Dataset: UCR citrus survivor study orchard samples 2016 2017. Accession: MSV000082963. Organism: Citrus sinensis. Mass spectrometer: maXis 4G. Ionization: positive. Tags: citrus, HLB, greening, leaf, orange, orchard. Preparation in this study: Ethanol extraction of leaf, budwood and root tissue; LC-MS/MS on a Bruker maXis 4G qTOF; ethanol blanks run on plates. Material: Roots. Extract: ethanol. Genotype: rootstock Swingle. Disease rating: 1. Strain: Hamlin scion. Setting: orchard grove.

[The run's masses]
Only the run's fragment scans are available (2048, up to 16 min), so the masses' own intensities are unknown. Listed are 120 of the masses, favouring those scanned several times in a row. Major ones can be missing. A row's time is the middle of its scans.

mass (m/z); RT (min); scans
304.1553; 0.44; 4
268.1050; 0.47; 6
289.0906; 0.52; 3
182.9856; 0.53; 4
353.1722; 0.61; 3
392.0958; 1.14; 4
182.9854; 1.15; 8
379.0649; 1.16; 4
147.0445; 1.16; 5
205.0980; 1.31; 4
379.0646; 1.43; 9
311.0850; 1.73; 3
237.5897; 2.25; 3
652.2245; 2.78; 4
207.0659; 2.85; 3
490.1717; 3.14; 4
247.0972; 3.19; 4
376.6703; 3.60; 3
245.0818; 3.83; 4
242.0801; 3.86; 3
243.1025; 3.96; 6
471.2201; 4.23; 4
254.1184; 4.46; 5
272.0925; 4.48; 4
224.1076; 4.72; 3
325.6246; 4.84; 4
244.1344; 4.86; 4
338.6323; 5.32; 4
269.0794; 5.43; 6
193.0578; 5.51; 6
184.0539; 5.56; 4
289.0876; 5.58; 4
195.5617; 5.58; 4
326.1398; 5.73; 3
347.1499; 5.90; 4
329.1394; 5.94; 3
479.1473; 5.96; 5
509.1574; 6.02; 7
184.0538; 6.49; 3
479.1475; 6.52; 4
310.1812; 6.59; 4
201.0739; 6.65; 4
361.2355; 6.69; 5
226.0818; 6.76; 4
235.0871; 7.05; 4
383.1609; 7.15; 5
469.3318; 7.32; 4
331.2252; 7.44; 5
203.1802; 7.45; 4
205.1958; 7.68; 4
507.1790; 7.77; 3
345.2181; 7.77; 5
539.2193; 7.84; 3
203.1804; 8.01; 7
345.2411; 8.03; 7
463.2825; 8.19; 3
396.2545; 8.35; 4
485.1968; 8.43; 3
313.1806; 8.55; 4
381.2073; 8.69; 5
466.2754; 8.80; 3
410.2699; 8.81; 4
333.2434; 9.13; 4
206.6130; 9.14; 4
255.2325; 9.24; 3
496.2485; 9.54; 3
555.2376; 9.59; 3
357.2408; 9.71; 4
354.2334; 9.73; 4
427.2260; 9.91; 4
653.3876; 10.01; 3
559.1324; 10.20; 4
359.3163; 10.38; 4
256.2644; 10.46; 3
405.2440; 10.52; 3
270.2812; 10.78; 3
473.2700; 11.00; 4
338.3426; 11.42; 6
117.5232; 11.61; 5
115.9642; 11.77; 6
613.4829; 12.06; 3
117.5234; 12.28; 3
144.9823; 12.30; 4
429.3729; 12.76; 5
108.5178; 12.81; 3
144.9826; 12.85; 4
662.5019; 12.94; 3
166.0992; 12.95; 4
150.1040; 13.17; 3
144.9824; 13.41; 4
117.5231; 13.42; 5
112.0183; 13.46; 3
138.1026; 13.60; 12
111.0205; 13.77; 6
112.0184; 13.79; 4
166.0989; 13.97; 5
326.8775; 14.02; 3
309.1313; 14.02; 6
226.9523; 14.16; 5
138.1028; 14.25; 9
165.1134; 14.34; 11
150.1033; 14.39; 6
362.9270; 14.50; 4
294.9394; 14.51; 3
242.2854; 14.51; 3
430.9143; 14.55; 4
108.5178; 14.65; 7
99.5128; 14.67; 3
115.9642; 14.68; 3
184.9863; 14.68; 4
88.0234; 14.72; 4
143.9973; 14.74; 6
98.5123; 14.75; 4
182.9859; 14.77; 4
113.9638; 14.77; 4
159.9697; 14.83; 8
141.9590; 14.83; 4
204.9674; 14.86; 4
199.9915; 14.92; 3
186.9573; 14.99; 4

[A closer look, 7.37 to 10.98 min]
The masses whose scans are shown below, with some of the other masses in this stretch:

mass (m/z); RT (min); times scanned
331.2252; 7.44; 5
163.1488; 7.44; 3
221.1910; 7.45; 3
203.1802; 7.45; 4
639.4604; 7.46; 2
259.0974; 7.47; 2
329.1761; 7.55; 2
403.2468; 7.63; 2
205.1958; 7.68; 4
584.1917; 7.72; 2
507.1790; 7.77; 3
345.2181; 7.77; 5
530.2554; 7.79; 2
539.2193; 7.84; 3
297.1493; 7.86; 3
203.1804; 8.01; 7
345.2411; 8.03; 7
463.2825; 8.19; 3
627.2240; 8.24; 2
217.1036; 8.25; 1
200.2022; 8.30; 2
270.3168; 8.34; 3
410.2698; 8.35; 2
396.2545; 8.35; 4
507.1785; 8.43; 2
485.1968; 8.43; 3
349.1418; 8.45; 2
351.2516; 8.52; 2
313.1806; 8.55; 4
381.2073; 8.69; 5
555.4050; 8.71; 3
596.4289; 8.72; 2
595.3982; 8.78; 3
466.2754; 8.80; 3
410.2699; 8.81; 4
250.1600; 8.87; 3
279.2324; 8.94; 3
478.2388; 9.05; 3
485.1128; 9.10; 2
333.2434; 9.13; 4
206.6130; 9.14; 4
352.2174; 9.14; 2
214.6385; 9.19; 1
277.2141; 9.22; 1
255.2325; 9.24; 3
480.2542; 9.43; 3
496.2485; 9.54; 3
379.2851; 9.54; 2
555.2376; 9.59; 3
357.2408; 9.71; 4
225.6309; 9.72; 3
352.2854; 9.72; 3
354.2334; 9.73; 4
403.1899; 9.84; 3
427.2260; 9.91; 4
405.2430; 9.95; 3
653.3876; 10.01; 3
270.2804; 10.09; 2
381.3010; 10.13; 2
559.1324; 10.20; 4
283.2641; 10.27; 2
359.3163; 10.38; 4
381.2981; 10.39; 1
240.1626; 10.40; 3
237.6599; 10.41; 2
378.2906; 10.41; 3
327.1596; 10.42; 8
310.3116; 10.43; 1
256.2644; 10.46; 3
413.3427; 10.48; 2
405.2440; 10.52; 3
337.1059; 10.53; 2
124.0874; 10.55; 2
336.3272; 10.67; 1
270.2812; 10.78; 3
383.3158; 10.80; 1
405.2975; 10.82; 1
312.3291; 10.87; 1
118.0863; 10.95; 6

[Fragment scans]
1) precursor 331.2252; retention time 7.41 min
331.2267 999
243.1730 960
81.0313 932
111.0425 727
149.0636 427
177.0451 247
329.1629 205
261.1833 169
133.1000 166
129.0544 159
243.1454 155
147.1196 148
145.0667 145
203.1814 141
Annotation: Tentative composition C19H32NaO3+. (p = 0.69). Likely class: Prenol lipids. This scan alone may not settle the call.
Structure candidates for C19H32O3 [M+Na]+, most likely first:
- CC1=CC2C(CC1OC(=O)C(C)C)C(C)CCC2C(C)(C)O: 14%
- other: 86%
Peak formulas, by exact mass:
- m/z 81.0313 C3H6NaO+
- m/z 111.0425 C4H8NaO2+
- m/z 129.0544 C6H9O3+
- m/z 203.1814 C15H23+
- m/z 331.2267 C19H32NaO3+ precursor

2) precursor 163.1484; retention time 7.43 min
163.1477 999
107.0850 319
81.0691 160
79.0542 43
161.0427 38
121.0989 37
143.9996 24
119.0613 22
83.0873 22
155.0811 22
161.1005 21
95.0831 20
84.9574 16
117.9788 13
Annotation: The ion is C12H19+. This scan alone may not settle the call. (p = 0.98).
Peak formulas, by exact mass:
- m/z 79.0542 C6H7+ loss of C6H12
- m/z 81.0691 C6H9+ loss of C6H10
- m/z 107.0850 C8H11+ loss of C4H8
- m/z 163.1477 C12H19+ precursor

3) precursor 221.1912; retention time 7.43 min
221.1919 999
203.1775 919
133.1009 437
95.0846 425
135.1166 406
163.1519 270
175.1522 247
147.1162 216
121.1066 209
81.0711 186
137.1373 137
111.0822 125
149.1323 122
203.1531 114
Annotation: The ion is C15H25O+.

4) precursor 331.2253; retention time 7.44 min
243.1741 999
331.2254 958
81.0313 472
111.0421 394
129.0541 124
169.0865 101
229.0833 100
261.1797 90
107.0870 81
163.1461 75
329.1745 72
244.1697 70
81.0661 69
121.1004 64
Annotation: Tentative composition C19H32NaO3+. (p = 0.71).
Structure candidates for C19H32O3 [M+Na]+, most likely first:
- CC1=CC2C(CC1OC(=O)C(C)C)C(C)CCC2C(C)(C)O: 22%
- other: 78%
Peak formulas, by exact mass:
- m/z 81.0313 C3H6NaO+
- m/z 107.0870 C8H11+
- m/z 111.0421 C4H8NaO2+
- m/z 129.0541 C6H9O3+
- m/z 169.0865 C9H13O3+
- m/z 331.2254 C19H32NaO3+ precursor

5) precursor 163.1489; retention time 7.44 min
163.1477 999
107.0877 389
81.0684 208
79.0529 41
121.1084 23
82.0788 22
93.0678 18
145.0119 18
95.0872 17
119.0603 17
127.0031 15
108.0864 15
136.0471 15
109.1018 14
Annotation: The ion is C12H19+. This scan alone may not settle the call.

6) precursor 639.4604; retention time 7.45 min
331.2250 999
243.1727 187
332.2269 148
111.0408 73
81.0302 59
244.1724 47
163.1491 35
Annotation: Tentative composition C38H64NaO6+. (p = 0.51).
Peak formulas, by exact mass:
- m/z 81.0302 C3H6NaO+
- m/z 111.0408 C4H8NaO2+
- m/z 243.1727 C15H24NaO+

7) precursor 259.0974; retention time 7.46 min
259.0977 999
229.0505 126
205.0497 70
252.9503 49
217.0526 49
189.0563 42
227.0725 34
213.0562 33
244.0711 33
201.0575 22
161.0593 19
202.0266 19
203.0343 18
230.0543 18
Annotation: Ion C15H15O4+, likely [M+H]+ of C15H14O4; structure open. (p = 0.87).
Structure candidates for C15H14O4 [M+H]+, most likely first:
- Xanthoxyletin, COc1c2c(cc3oc(=O)ccc13)OC(C)(C)C=C2: 24%
- 5-Methoxyseselin, COc1cc2c(c3oc(=O)ccc13)C=CC(C)(C)O2: 7%
- other: 69%
Peak formulas, by exact mass:
- m/z 161.0593 C10H9O2+ loss of C5H6O2
- m/z 189.0563 C11H9O3+ loss of C4H6O
- m/z 203.0343 C11H7O4+ loss of C4H8
- m/z 205.0497 C11H9O4+ loss of C4H6
- m/z 213.0562 C13H9O3+ loss of C2H6O
- m/z 227.0725 C14H11O3+ loss of CH4O
- m/z 229.0505 C13H9O4+ loss of C2H6
- m/z 259.0977 C15H15O4+ precursor

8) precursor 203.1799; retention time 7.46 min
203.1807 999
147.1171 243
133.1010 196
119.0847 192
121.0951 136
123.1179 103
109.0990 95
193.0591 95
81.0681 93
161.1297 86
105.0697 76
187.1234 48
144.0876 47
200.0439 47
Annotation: The ion is C15H23+.

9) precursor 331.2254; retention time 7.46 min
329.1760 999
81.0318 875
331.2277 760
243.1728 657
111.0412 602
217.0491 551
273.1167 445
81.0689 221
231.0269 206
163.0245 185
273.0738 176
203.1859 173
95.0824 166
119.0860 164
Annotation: Tentative composition C19H32NaO3+. This scan alone may not settle the call. Some main peaks are unassigned, so the spectrum may be mixed.

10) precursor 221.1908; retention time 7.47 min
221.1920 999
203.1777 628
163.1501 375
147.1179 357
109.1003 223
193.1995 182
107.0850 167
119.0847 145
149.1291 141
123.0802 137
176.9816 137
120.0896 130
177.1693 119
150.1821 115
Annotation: The ion is C15H25O+.

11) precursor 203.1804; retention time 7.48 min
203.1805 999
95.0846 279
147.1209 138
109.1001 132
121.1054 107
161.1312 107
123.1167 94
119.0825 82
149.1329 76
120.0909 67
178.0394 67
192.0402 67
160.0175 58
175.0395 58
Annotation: The ion is C15H23+.

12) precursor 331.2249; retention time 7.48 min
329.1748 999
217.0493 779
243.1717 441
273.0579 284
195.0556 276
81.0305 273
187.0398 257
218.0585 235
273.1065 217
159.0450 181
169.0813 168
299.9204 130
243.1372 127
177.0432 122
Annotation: Tentative composition C19H32NaO3+. This scan alone may not settle the call. Some main peaks are unassigned, so the spectrum may be mixed.

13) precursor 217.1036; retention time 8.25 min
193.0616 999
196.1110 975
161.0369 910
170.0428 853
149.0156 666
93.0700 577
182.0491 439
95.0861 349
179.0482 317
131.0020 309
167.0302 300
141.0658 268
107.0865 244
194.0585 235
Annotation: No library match. No formula scored well. Fragments with one fitting formula: 107.0865 C8H11+, 93.0700 C7H9+.

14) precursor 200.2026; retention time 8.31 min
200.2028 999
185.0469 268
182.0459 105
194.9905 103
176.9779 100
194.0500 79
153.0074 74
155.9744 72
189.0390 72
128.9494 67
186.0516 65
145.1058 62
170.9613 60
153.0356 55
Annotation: Tentative composition C12H26NO+. This scan alone may not settle the call.

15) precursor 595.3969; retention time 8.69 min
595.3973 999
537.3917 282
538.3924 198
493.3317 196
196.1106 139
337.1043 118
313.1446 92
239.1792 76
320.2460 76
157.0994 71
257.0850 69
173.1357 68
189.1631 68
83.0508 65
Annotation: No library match. No formula scored well. Fragments with one fitting formula: 83.0508 C5H7O+.

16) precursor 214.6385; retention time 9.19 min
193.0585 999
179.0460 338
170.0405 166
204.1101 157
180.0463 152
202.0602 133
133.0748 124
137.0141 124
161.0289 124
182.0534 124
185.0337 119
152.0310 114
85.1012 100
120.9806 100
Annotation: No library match. No formula scored well.

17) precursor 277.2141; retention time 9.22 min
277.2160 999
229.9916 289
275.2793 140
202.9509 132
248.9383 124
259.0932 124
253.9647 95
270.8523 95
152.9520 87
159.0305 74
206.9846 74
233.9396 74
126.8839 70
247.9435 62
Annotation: The ion is C16H30NaO2+. This ion alone may not settle the call.

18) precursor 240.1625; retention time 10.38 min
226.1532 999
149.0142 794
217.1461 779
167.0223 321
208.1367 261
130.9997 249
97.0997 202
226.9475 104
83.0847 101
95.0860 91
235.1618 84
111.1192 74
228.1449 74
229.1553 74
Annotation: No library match. No formula scored well. Precursor loses CH4O to 208.1367.

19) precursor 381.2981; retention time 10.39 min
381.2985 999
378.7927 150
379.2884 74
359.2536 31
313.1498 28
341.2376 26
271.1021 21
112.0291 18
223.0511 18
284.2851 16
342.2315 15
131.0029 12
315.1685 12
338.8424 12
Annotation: The ion is C21H42NaO4+. This ion alone may not settle the call.

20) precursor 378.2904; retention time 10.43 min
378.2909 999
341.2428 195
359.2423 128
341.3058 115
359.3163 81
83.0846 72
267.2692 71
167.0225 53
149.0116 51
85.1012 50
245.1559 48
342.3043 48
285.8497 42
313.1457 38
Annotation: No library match. No formula scored well. Fragments with one fitting formula: 85.1012 C6H13+, 83.0846 C6H11+.

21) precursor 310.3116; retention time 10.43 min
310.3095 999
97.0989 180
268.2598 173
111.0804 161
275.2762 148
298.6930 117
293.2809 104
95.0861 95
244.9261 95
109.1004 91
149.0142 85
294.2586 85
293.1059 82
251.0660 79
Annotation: Tentative composition C20H40NO+. This scan alone may not settle the call.

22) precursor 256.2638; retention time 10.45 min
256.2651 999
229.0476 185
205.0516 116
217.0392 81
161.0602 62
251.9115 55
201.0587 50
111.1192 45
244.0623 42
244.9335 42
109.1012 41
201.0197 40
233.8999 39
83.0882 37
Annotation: Tentative composition C16H34NO+. This scan alone may not settle the call.

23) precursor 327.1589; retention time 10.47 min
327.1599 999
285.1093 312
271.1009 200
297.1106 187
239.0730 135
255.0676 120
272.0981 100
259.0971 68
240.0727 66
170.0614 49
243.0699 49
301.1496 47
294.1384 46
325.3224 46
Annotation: Ion C20H23O4+, likely [M+H]+ of C20H22O4; structure open.

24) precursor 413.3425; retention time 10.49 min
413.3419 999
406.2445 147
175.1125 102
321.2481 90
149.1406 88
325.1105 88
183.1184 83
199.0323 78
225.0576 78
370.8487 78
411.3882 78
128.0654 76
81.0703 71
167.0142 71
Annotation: Tentative composition C28H45O2+. This scan alone may not settle the call.

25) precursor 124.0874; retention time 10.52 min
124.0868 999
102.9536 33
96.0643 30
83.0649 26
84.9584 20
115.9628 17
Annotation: Tentative composition C6H10N3+.

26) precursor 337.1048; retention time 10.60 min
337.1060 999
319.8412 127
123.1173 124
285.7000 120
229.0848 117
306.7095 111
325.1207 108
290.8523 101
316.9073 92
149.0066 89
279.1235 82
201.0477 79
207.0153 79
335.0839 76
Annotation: Tentative composition C18H18NaO5+. This scan alone may not settle the call.

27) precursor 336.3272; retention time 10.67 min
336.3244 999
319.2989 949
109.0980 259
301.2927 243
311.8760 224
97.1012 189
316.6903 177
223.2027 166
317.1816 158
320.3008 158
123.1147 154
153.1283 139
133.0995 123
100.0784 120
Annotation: Tentative composition C22H42NO+.

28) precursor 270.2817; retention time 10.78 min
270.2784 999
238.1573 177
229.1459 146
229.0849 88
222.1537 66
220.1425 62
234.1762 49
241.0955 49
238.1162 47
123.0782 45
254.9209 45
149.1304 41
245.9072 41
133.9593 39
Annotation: Tentative composition C17H36NO+. This scan alone may not settle the call.

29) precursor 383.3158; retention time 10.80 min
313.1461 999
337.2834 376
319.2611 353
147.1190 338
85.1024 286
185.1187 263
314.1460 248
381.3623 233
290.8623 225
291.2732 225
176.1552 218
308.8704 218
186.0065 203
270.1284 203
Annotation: Tentative composition C23H43O4+. This scan alone may not settle the call. Some main peaks are unassigned, so the spectrum may be mixed.

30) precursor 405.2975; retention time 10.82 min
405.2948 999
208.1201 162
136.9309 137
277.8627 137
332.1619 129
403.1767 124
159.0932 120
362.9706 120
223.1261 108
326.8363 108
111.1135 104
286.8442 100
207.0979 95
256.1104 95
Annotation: Tentative composition C23H42NaO4+. This ion alone may not settle the call. Some main peaks are unassigned, so the spectrum may be mixed.

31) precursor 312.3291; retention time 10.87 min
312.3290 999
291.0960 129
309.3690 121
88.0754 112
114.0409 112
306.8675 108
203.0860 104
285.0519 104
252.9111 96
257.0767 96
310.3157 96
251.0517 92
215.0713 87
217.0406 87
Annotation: Tentative composition C20H42NO+. This scan alone may not settle the call.

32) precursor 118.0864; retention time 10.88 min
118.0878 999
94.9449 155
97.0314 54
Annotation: The ion is C5H12NO2+. This scan alone may not settle the call.

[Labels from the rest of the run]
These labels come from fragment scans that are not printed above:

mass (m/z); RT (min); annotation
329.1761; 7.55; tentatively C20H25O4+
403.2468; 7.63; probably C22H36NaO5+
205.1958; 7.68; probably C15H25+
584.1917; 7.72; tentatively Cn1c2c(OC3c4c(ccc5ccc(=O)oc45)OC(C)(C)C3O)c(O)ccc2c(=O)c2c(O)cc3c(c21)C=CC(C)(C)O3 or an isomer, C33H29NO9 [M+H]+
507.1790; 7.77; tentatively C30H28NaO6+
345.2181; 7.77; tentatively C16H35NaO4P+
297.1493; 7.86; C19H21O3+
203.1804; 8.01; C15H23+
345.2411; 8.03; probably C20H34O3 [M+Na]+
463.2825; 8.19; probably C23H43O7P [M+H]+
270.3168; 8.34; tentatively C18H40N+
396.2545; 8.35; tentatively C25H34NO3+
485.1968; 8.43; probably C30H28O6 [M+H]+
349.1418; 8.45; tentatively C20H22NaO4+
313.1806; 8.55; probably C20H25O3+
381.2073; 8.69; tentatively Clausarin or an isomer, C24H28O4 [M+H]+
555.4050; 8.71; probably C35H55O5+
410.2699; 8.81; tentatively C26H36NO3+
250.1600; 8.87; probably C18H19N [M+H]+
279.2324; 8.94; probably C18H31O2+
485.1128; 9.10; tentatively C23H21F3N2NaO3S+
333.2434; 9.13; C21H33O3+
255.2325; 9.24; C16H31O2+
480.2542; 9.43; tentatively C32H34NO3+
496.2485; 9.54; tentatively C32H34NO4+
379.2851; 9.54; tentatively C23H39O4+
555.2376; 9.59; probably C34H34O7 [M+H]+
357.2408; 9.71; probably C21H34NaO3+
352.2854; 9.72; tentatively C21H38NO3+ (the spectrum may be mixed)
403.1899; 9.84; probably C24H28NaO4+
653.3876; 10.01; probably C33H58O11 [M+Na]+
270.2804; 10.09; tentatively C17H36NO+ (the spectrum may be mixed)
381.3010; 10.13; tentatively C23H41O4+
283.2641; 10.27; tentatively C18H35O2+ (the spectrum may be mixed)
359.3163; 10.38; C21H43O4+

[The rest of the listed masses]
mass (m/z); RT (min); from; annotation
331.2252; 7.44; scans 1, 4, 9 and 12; tentatively C19H32NaO3+
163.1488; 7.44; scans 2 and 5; probably C12H19+
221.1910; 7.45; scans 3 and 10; probably C15H25O+
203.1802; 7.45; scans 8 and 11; probably C15H23+
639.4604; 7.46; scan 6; tentatively C38H64NaO6+
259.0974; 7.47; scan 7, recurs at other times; probably C15H14O4 [M+H]+ (perhaps background, or a peak's tail)
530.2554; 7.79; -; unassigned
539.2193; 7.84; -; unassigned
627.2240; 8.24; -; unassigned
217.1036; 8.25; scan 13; unassigned
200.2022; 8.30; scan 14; tentatively C12H26NO+
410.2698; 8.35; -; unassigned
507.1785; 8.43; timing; probably [M+Na]+ of the molecule that gives 485.1968 (C30H28O6)
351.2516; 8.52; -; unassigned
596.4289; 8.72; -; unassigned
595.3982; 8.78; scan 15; unassigned
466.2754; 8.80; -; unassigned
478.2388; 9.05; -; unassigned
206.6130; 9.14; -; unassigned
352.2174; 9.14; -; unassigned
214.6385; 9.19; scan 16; unassigned
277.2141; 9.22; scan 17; probably C16H30NaO2+
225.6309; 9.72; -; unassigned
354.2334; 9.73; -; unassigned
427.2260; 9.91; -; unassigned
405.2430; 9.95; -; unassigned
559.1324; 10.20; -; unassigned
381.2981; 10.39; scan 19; probably C21H42NaO4+
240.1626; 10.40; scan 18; unassigned
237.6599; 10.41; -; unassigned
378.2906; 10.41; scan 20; unassigned
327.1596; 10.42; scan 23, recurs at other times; probably C20H22O4 [M+H]+ (perhaps background, or a peak's tail)
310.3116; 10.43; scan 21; tentatively C20H40NO+
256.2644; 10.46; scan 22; tentatively C16H34NO+
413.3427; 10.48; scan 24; tentatively C28H45O2+
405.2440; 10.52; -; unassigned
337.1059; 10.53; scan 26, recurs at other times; tentatively C18H18NaO5+ (perhaps background, or a peak's tail)
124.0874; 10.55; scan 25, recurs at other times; tentatively C6H10N3+ (perhaps background, or a peak's tail)
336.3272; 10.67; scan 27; tentatively C22H42NO+
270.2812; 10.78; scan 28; tentatively C17H36NO+
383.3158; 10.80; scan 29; tentatively C23H43O4+ (the spectrum may be mixed)
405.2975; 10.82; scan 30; tentatively C23H42NaO4+ (the spectrum may be mixed)
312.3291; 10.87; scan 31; tentatively C20H42NO+
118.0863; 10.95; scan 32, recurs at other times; probably C5H12NO2+ (perhaps background, or a peak's tail)

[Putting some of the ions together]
- At 8.43 min, 2 masses probably come from one molecule, C30H28O6: 485.1968 [M+H]+ and 507.1785 [M+Na]+.